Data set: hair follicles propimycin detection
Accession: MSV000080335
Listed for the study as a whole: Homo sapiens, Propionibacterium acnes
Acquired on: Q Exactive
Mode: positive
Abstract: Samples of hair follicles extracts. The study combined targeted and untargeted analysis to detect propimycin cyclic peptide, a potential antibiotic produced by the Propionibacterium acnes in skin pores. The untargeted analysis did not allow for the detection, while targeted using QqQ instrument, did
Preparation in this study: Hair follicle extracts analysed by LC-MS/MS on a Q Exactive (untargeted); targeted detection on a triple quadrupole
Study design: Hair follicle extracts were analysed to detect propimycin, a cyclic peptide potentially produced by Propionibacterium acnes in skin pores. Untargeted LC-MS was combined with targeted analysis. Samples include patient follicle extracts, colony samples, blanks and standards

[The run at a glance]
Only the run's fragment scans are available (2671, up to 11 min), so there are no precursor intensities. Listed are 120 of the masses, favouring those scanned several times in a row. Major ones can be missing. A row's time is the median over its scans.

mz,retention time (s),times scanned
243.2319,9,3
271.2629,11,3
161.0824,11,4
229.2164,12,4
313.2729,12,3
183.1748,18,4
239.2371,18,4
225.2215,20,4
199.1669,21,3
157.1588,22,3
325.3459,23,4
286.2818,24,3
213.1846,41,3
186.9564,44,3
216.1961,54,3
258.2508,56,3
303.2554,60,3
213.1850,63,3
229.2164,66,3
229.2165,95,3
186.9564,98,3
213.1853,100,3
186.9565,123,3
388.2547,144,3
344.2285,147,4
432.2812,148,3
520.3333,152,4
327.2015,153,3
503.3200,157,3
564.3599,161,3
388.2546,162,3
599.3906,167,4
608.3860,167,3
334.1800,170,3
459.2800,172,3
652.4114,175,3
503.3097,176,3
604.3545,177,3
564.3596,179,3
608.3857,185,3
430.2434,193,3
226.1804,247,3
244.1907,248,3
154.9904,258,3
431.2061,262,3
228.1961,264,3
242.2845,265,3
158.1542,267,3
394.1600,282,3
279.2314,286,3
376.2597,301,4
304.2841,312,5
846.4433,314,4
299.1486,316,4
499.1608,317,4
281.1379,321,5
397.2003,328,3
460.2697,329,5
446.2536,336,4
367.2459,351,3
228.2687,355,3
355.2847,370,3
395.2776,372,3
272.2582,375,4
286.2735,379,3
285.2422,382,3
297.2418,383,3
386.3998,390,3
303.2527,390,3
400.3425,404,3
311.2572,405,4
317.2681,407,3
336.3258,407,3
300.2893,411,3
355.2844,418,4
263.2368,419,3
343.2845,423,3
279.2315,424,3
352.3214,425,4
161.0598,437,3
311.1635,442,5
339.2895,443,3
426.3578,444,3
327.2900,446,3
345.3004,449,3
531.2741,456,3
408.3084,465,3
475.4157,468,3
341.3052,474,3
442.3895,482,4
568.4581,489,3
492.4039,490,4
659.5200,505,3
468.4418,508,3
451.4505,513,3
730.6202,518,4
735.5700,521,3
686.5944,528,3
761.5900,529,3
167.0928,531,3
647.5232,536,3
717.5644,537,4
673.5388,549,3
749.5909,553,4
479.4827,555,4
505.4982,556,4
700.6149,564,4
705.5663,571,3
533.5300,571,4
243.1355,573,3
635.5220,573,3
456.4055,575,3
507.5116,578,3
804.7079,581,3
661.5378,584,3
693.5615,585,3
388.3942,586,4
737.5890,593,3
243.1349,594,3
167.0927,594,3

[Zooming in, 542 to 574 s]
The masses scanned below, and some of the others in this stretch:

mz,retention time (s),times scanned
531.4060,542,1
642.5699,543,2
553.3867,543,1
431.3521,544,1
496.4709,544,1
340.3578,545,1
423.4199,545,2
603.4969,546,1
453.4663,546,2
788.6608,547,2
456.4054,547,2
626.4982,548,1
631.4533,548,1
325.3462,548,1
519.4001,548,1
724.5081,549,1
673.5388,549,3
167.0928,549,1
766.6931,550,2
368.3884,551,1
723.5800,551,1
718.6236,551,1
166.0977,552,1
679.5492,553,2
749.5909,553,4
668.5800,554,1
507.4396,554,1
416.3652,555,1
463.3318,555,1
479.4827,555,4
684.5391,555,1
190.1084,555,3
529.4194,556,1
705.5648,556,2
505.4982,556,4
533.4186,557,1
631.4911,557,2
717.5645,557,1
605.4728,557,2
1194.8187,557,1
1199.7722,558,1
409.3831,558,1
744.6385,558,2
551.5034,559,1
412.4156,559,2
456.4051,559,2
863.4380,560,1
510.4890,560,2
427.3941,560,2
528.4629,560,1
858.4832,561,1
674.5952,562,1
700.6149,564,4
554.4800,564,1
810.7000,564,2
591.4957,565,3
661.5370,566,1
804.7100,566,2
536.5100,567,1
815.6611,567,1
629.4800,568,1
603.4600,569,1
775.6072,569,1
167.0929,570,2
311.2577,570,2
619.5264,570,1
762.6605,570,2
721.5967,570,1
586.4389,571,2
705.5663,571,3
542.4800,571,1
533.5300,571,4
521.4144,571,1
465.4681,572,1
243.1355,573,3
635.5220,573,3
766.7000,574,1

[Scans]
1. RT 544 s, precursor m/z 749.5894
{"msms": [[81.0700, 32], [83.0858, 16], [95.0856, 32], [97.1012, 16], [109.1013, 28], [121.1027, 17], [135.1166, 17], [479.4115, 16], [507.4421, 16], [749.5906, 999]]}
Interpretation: Tentative composition C45H81O8+. A better scan would help confirm this. Estimated probability 0.62.
Candidates for C45H80O8 [M+H]+, with the chance of each:
  17% CCCCCCCCC=CCCCCCCCC(=O)OCC(COC(=O)CCC(=O)OCC)OC(=O)CCCCCCCC=CCCCCCCCC
  83% not listed
Peak assignments:
  81.0700: C6H9+
  83.0858: C6H11+
  95.0856: C7H11+
  97.1012: C7H13+
  109.1013: C8H13+
  479.4115: C30H55O4+
  507.4421: C32H59O4+
  749.5906: C45H81O8+ precursor

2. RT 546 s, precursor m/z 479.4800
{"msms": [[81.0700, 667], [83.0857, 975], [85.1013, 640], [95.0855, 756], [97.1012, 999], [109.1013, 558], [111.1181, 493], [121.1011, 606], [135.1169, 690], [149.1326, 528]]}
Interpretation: C32H63O2+; most likely C32H62O2 as [M+H]+. No structure assigned. Estimated probability 0.78.
Peak assignments:
  81.0700: C6H9+
  83.0857: C6H11+
  85.1013: C6H13+
  95.0855: C7H11+
  97.1012: C7H13+
  109.1013: C8H13+
  149.1326: C11H17+

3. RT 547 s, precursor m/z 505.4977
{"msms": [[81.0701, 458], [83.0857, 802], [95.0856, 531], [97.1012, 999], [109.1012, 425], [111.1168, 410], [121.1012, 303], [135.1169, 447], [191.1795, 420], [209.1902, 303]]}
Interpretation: C34H65O2+; most likely C34H64O2 as [M+H]+. No structure assigned. Estimated probability 0.80. Likely class: Fatty Acyls.
Peak assignments:
  81.0701: C6H9+
  83.0857: C6H11+
  95.0856: C7H11+
  97.1012: C7H13+
  109.1012: C8H13+
  111.1168: C8H15+
  191.1795: C14H23+
  209.1902: C14H25O+

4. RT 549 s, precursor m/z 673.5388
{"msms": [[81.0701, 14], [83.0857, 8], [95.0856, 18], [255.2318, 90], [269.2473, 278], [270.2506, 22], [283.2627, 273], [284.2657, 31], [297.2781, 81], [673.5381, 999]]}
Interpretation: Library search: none. Tentative formulas, best first: C42H73O6+ 0.61; C40H74NaO6+ 0.09. Top candidate: [M+H]+ of C42H72O6. Assuming C42H73O6+: peaks explained: 297.2781 C19H37O2+, 283.2627 C18H35O2+, 269.2473 C17H33O2+, 255.2318 C16H31O2+, 95.0856 C7H11+, 81.0701 C6H9+.

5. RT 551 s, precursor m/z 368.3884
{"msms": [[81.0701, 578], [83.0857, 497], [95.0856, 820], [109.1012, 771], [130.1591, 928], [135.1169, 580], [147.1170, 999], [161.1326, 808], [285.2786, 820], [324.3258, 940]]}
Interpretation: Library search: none. Tentative formulas, best first: C24H50NO+ 0.57. Top candidate: [M+H]+ of C24H49NO. Assuming C24H50NO+: peaks explained: 324.3258 C21H42NO+, 130.1591 C8H20N+, 109.1012 C8H13+, 95.0856 C7H11+, 83.0857 C6H11+, 81.0701 C6H9+.

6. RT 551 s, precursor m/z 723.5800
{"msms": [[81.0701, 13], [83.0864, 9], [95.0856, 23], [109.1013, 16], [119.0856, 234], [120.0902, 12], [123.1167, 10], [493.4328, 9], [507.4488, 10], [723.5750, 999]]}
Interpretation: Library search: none. No confident formula. Small ions: 119.0856 C9H11+, 109.1013 C8H13+, 95.0856 C7H11+, 81.0701 C6H9+.

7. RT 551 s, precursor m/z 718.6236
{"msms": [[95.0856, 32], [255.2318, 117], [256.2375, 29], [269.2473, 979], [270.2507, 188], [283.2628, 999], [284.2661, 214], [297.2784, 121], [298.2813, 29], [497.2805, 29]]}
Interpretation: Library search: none. Tentative formulas, best first: C41H84NO8+ 0.11.

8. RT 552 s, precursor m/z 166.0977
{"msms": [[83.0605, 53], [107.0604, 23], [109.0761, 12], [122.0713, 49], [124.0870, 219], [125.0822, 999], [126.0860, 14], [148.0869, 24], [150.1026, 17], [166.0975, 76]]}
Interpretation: Tentative composition C8H12N3O+. This spectrum alone may not be enough to confirm it.

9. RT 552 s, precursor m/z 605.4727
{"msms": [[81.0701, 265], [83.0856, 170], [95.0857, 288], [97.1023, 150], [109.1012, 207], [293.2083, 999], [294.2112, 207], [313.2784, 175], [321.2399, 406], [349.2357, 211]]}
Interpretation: Tentative composition C35H66NaO6+.
Peak assignments:
  81.0701: C6H9+
  83.0856: C6H11+
  95.0857: C7H11+
  97.1023: C7H13+
  109.1012: C8H13+
  293.2083: C16H30NaO3+
  321.2399: C18H34NaO3+
  349.2357: C19H34NaO4+

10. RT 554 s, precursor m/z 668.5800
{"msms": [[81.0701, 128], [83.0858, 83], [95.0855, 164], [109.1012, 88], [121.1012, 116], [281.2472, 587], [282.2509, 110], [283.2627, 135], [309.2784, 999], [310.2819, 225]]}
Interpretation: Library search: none. Tentative formulas, best first: C40H78NO6+ 0.45. Small ions: 109.1012 C8H13+, 95.0855 C7H11+, 83.0858 C6H11+, 81.0701 C6H9+.

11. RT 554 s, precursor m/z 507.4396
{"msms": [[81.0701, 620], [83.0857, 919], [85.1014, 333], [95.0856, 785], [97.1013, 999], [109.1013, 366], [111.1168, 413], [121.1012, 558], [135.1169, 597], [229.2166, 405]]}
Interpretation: C32H59O4+; most likely C32H60O5 as [M+H-H2O]+. No structure assigned. Estimated probability 0.87. Likely class: Glycerolipids.
Peak assignments:
  81.0701: C6H9+
  83.0857: C6H11+
  85.1014: C6H13+
  95.0856: C7H11+
  97.1013: C7H13+
  109.1013: C8H13+
  111.1168: C8H15+
  229.2166: C14H29O2+

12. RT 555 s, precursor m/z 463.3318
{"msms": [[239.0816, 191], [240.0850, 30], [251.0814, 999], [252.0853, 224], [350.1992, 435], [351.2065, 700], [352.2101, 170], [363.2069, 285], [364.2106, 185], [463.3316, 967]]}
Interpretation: [M+H]+ of C30H42N2O2; a weak lead is 1,4-bis(octylamino)anthracene-9,10-dione, CCCCCCCCNc1ccc(NCCCCCCCC)c2c1C(=O)c1ccccc1C2=O or something close to it. Estimated probability 0.53. Likely class: Anthracenes.
Candidates for C30H42N2O2 [M+H]+, with the chance of each:
  26% 1,4-bis(octylamino)anthracene-9,10-dione, CCCCCCCCNc1ccc(NCCCCCCCC)c2c1C(=O)c1ccccc1C2=O
  26% 1,4-bis(2-ethylhexylamino)anthracene-9,10-dione, CCCCC(CC)CNc1ccc(NCC(CC)CCCC)c2c1C(=O)c1ccccc1C2=O
  48% not listed
Peak assignments:
  239.0816: C14H11N2O2+
  251.0814: C15H11N2O2+
  350.1992: C22H26N2O2+•
  351.2065: C22H27N2O2+
  363.2069: C23H27N2O2+
  463.3316: C30H43N2O2+ precursor

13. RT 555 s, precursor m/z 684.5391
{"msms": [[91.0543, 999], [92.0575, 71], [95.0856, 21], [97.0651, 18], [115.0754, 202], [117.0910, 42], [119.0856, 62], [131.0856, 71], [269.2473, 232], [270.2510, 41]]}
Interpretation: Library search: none. No confident formula. Small ions: 131.0856 C10H11+, 119.0856 C9H11+, 91.0543 C7H7+.

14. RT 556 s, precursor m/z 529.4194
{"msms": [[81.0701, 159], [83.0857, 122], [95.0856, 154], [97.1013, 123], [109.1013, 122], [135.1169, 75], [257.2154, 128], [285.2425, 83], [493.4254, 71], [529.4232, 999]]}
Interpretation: Tentative composition C32H58NaO4+. Estimated probability 0.68.
Peak assignments:
  81.0701: C6H9+
  83.0857: C6H11+
  95.0856: C7H11+
  97.1013: C7H13+
  109.1013: C8H13+
  285.2425: C17H33O3+
  529.4232: C32H58NaO4+ precursor

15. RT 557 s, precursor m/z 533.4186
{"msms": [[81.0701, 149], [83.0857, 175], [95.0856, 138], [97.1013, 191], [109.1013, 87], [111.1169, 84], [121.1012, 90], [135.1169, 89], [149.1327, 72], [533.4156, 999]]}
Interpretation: Tentative composition C31H58NaO5+.
Peak assignments:
  81.0701: C6H9+
  83.0857: C6H11+
  95.0856: C7H11+
  97.1013: C7H13+
  109.1013: C8H13+
  111.1169: C8H15+
  149.1327: C11H17+
  533.4156: C31H58NaO5+ precursor

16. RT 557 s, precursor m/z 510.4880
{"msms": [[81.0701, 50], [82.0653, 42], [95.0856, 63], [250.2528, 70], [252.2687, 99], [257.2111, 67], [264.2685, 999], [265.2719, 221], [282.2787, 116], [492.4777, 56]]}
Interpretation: Cer 18:1;O2/14:0, C32H63NO3, [M+H]+; ceramide by its class-specific fragments.
Peak assignments:
  81.0701: C6H9+
  82.0653: C5H8N+
  95.0856: C7H11+
  250.2528: C17H32N+
  252.2687: C17H34N+
  257.2111: C15H29O3+
  264.2685: C18H34N+
  282.2787: C18H36NO+
  492.4777: C32H62NO2+ (loss of H2O)

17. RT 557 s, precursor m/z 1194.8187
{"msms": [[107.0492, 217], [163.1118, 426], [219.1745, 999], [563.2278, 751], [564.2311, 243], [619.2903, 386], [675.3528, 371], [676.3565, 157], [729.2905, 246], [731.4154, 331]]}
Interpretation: [M+NH4]+ of C73H108O12, probably Antioxidant 1010, CC(C)(C)c1cc(CCC(=O)OCC(COC(=O)CCc2cc(C(C)(C)C)c(O)c(C(C)(C)C)c2)(COC(=O)CCc2cc(C(C)(C)C)c(O)c(C(C)(C)C)c2)COC(=O)CCc2cc(C(C)(C)C)c(O)c(C(C)(C)C)c2)cc(C(C)(C)C)c1O. Estimated probability 0.83.
Candidates for C73H108O12 [M+NH4]+, with the chance of each:
  83% Antioxidant 1010, CC(C)(C)c1cc(CCC(=O)OCC(COC(=O)CCc2cc(C(C)(C)C)c(O)c(C(C)(C)C)c2)(COC(=O)CCc2cc(C(C)(C)C)c(O)c(C(C)(C)C)c2)COC(=O)CCc2cc(C(C)(C)C)c(O)c(C(C)(C)C)c2)cc(C(C)(C)C)c1O
  17% not listed
Peak assignments:
  107.0492: C7H7O+ hydroxybenzyl
  163.1118: C11H15O+
  219.1745: C15H23O+ from *Cc1cc(C(C)(C)C)c(O)c(C(C)(C)C)c1
  675.3528: C40H51O9+
  729.2905: C41H45O12+
  731.4154: C44H59O9+

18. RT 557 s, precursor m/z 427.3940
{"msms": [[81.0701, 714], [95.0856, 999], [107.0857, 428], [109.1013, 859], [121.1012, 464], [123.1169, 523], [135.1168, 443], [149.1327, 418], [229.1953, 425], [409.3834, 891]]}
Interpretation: C30H51O+; most likely C30H50O as [M+H]+. No structure assigned. Estimated probability 0.94.
Candidates for C30H50O [M+H]+, with the chance of each:
  14% Citrostadienol, CC=C(CCC(C)C1CCC2C3=CCC4C(C)C(O)CCC4(C)C3CCC21C)C(C)C
  7% obtusifoliol, C=C(CCC(C)C1CCC2(C)C3=C(CCC12C)C1(C)CCC(O)C(C)C1CC3)C(C)C
  79% not listed
Peak assignments:
  81.0701: C6H9+
  95.0856: C7H11+
  107.0857: C8H11+
  109.1013: C8H13+
  149.1327: C11H17+
  229.1953: C17H25+
  409.3834: C30H49+ (loss of H2O)

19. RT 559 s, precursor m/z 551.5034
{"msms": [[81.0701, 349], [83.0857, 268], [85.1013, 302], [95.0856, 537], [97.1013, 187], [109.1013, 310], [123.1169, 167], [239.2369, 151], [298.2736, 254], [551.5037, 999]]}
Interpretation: Tentative composition C35H67O4+.
Peak assignments:
  81.0701: C6H9+
  83.0857: C6H11+
  85.1013: C6H13+
  95.0856: C7H11+
  97.1013: C7H13+
  109.1013: C8H13+
  239.2369: C16H31O+
  551.5037: C35H67O4+ precursor

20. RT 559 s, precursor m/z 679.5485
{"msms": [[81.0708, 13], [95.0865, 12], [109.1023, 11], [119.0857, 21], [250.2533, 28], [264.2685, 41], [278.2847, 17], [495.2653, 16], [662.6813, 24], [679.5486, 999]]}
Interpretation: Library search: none. No confident formula. Small ions: 119.0857 C9H11+, 109.1023 C8H13+, 95.0865 C7H11+, 81.0708 C6H9+.

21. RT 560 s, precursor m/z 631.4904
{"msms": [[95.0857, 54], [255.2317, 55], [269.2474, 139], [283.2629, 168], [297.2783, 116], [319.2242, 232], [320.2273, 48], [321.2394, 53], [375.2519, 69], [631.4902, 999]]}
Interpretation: Tentative composition C37H68NaO6+.
Peak assignments:
  95.0857: C7H11+
  255.2317: C16H31O2+
  269.2474: C17H33O2+
  283.2629: C18H35O2+
  297.2783: C19H37O2+
  319.2242: C18H32NaO3+
  321.2394: C18H34NaO3+
  375.2519: C21H36NaO4+
  631.4902: C37H68NaO6+ precursor

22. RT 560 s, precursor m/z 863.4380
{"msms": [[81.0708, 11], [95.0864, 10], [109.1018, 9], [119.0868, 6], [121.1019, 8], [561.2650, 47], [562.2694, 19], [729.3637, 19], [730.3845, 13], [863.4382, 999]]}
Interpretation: Tentative composition C43H68NaO16+. A better scan would help confirm this. Estimated probability 0.76.
Peak assignments:
  81.0708: C6H9+
  95.0864: C7H11+
  109.1018: C8H13+
  561.2650: C28H42NaO10+
  863.4382: C43H68NaO16+ precursor

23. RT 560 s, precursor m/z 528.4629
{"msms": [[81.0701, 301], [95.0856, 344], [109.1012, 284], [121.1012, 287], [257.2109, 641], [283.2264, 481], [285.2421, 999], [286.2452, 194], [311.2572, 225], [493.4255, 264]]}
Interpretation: Fragments are those of a diacylglycerol. Mass fits DG 28:1, C31H58O5, as [M+NH4]+.
Peak assignments:
  81.0701: C6H9+
  95.0856: C7H11+
  109.1012: C8H13+
  257.2109: C15H29O3+
  283.2264: C17H31O3+
  285.2421: C17H33O3+
  311.2572: C19H35O3+
  493.4255: C31H57O4+ (loss of H2O + NH3)

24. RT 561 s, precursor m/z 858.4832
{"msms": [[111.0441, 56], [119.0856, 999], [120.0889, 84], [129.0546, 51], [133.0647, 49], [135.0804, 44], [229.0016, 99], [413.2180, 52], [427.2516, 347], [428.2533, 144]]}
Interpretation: Tentative composition C43H72NO16+. This ion alone may not settle the call. Estimated probability 0.71.
Peak assignments:
  111.0441: C6H7O2+
  119.0856: C9H11+
  129.0546: C6H9O3+
  133.0647: C9H9O+
  135.0804: C9H11O+
  413.2180: C21H33O8+

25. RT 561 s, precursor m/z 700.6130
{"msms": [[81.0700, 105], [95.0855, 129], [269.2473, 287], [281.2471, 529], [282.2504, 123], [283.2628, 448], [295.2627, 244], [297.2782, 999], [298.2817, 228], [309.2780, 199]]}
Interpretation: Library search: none. Tentative formulas, best first: C41H82NO7+ 0.15. Small ions: 95.0855 C7H11+, 81.0700 C6H9+.

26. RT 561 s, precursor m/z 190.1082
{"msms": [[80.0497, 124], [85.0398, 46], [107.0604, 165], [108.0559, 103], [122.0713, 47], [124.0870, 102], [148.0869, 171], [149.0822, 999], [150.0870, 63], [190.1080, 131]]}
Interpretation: Ion formula C9H12N5+; adduct and structure open. Estimated probability 0.97.
Peak assignments:
  80.0497: C5H6N+
  107.0604: C6H7N2+ (loss of C3H5N3)
  108.0559: C5H6N3+ (loss of C4H6N2)
  122.0713: C6H8N3+ (loss of C3H4N2)
  124.0870: C6H10N3+ (loss of C3H2N2)
  148.0869: C8H10N3+ (loss of CH2N2)
  149.0822: C7H9N4+ (loss of C2H3N)
  190.1080: C9H12N5+ precursor

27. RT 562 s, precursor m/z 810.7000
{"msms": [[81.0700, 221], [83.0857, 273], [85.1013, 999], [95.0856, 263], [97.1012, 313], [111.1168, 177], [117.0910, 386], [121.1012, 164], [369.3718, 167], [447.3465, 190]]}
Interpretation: C45H96NO10+; most likely C45H92O10 as [M+NH4]+. No structure assigned. Estimated probability 0.82.
Candidates for C45H92O10 [M+NH4]+, with the chance of each:
  15% CCCCCCCCCCCCCCCCCCOCC(C)OCC(C)OCC(C)OCC(C)OCC(C)OCC(C)OCC(C)OCC(C)OCC(C)O (in silico)
  8% CCCCCCCCCCCCCCCCCCOC(C)COC(C)COC(C)COC(C)COC(C)COC(C)COC(C)COC(C)COC(C)CO
  77% not listed
Peak assignments:
  81.0700: C6H9+
  83.0857: C6H11+
  85.1013: C6H13+
  95.0856: C7H11+
  97.1012: C7H13+
  111.1168: C8H15+
  117.0910: C6H13O2+
  369.3718: C24H49O2+

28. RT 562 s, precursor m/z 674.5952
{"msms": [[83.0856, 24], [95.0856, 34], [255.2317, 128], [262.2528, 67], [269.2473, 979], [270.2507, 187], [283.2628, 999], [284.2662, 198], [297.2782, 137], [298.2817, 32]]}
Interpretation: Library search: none. Tentative formulas, best first: C39H80NO7+ 0.34.

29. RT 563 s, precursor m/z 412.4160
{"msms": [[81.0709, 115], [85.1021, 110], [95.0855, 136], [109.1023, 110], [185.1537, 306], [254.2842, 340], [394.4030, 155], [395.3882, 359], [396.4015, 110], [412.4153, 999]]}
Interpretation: C26H54NO2+; most likely C26H53NO2 as [M+H]+. No structure assigned. A better scan would help confirm this. Estimated probability 0.85.
Peak assignments:
  81.0709: C6H9+
  85.1021: C6H13+
  95.0855: C7H11+
  109.1023: C8H13+
  185.1537: C11H21O2+
  254.2842: C17H36N+
  394.4030: C26H52NO+ (loss of H2O)
  395.3882: C26H51O2+ (loss of NH3)
  412.4153: C26H54NO2+ precursor

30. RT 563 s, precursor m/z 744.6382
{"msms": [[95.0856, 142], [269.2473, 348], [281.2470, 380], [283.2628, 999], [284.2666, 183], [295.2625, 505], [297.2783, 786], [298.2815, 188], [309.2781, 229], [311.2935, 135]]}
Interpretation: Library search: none. No confident formula. Small ions: 95.0856 C7H11+.

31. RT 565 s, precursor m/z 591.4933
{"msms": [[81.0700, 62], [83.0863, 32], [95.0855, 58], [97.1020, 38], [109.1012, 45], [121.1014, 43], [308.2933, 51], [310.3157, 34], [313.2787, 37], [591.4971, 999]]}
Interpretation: Tentative composition C35H68NaO5+. This spectrum alone may not be enough to confirm it. Estimated probability 0.62.
Peak assignments:
  81.0700: C6H9+
  83.0863: C6H11+
  95.0855: C7H11+
  97.1020: C7H13+
  109.1012: C8H13+
  591.4971: C35H68NaO5+ precursor

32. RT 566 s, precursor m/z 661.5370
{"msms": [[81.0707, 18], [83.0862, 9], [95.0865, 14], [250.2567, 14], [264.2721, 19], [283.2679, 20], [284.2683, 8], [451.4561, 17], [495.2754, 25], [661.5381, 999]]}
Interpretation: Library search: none. No confident formula. Small ions: 95.0865 C7H11+, 83.0862 C6H11+, 81.0707 C6H9+.

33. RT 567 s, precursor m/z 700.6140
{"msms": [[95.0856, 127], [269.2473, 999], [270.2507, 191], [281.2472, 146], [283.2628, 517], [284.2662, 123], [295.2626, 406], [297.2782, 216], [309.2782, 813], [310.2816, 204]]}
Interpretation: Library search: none. No confident formula. Small ions: 95.0856 C7H11+.

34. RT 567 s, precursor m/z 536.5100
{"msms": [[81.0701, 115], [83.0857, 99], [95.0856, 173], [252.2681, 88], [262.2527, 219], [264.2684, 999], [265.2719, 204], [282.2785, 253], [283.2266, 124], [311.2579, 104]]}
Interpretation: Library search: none. No confident formula. Small ions: 95.0856 C7H11+, 83.0857 C6H11+, 81.0701 C6H9+.

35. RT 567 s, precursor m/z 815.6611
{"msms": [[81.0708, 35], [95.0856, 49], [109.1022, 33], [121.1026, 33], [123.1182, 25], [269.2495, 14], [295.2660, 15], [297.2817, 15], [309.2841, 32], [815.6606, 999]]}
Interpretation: Appears at about the same time as scan 27, and together they fit one molecule, C45H92O10, as [M+NH4]+ there and [M+Na]+ here. The ion is then C45H92NaO10+.

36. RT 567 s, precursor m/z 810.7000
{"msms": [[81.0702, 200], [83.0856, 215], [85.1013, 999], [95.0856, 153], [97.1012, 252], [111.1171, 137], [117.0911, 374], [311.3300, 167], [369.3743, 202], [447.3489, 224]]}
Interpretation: C45H96NO10+; most likely C45H92O10 as [M+NH4]+. No structure assigned. Estimated probability 0.82.
Candidates for C45H92O10 [M+NH4]+, with the chance of each:
  15% CCCCCCCCCCCCCCCCCCOCC(C)OCC(C)OCC(C)OCC(C)OCC(C)OCC(C)OCC(C)OCC(C)OCC(C)O (in silico)
  8% CCCCCCCCCCCCCCCCCCOC(C)COC(C)COC(C)COC(C)COC(C)COC(C)COC(C)COC(C)COC(C)CO
  77% not listed
Peak assignments:
  81.0702: C6H9+
  83.0856: C6H11+
  85.1013: C6H13+
  95.0856: C7H11+
  97.1012: C7H13+
  111.1171: C8H15+
  117.0911: C6H13O2+
  311.3300: C21H43O+
  369.3743: C24H49O2+

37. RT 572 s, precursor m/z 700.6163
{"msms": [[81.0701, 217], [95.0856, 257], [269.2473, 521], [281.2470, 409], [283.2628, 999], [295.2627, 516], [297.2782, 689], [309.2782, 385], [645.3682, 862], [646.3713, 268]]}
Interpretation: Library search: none. No confident formula. Small ions: 95.0856 C7H11+, 81.0701 C6H9+.

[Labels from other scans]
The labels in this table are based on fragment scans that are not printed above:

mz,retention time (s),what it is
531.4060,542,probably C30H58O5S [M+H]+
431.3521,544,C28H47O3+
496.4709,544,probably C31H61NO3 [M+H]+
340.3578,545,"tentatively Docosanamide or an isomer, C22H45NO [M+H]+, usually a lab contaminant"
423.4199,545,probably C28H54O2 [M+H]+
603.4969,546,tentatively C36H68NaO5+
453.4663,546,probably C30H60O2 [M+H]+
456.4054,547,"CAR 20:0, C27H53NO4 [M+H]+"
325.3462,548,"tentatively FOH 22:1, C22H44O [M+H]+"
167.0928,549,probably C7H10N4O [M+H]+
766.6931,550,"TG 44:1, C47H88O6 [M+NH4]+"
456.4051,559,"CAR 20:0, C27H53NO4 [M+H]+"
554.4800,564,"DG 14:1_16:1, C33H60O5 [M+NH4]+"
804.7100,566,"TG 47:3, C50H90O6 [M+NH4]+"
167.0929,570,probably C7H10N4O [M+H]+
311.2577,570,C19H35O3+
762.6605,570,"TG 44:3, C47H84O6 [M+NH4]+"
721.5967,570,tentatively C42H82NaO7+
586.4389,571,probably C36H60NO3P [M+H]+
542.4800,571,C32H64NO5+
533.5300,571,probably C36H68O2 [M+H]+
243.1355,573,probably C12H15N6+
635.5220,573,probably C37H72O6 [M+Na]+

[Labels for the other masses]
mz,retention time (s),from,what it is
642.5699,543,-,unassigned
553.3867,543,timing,probably [M+Na]+ of the molecule that gives 531.4060 (C30H58O5S)
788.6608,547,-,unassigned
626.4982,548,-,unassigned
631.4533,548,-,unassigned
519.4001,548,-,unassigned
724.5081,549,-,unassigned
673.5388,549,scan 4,unassigned
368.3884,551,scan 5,unassigned
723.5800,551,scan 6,unassigned
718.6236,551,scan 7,unassigned
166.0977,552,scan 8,tentatively C8H12N3O+
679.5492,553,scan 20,unassigned
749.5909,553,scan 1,tentatively C45H81O8+
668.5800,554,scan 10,unassigned
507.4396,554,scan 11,probably C32H60O5 [M+H-H2O]+
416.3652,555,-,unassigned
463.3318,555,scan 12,"tentatively 1,4-bis(octylamino)anthracene-9,10-dione or an isomer, C30H42N2O2 [M+H]+, usually a lab contaminant"
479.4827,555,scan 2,probably C32H62O2 [M+H]+
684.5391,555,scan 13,unassigned
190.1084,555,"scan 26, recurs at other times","C9H12N5+ (perhaps background, or a peak's tail)"
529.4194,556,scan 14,tentatively C32H58NaO4+
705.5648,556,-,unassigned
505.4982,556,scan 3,probably C34H64O2 [M+H]+
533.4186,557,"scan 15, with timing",probably [M+Na]+ of the molecule that gives 528.4629 (DG 28:1)
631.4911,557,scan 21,tentatively C37H68NaO6+
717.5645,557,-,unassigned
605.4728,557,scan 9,tentatively C35H66NaO6+
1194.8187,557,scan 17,"likely Antioxidant 1010, C73H108O12 [M+NH4]+, usually a lab contaminant"
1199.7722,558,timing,"probably [M+Na]+ of the molecule that gives 1194.8187 (likely Antioxidant 1010), usually a lab contaminant"
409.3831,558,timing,probably [M+H-H2O]+ of the molecule that gives 427.3941 (C30H50O)
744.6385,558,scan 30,unassigned
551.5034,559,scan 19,tentatively C35H67O4+
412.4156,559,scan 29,probably C26H53NO2 [M+H]+
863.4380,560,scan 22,tentatively C43H68NaO16+
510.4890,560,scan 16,"Cer 18:1;O2/14:0, C32H63NO3 [M+H]+"
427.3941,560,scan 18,probably C30H50O [M+H]+
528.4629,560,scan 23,"DG 28:1, C31H58O5 [M+NH4]+"
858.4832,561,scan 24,tentatively C43H72NO16+
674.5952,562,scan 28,unassigned
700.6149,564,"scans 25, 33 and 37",unassigned
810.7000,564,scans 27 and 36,probably C45H92O10 [M+NH4]+
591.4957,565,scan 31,tentatively C35H68NaO5+
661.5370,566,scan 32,unassigned
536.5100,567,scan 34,unassigned
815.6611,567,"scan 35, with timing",probably [M+Na]+ of the molecule that gives 810.7000 (C45H92O10)
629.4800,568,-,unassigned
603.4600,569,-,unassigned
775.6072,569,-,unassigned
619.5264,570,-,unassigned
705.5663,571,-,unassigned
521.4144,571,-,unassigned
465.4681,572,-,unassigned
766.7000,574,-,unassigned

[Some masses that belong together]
- At 542 s, 2 masses probably come from one molecule, C30H58O5S: 531.4060 [M+H]+ and 553.3867 [M+Na]+.
- At 557 s, 2 masses probably come from one molecule, likely Antioxidant 1010 (C73H108O12), usually a lab contaminant: 1194.8187 [M+NH4]+ and 1199.7722 [M+Na]+.
- At 560 s, 2 masses probably come from one molecule, C30H50O: 427.3941 [M+H]+ and 409.3831 [M+H-H2O]+.
- At 560 s, 2 masses probably come from one molecule, DG 28:1 (C31H58O5): 528.4629 [M+NH4]+ and 533.4186 [M+Na]+.
- At 564 s, 2 masses probably come from one molecule, C45H92O10: 810.7000 [M+NH4]+ and 815.6611 [M+Na]+.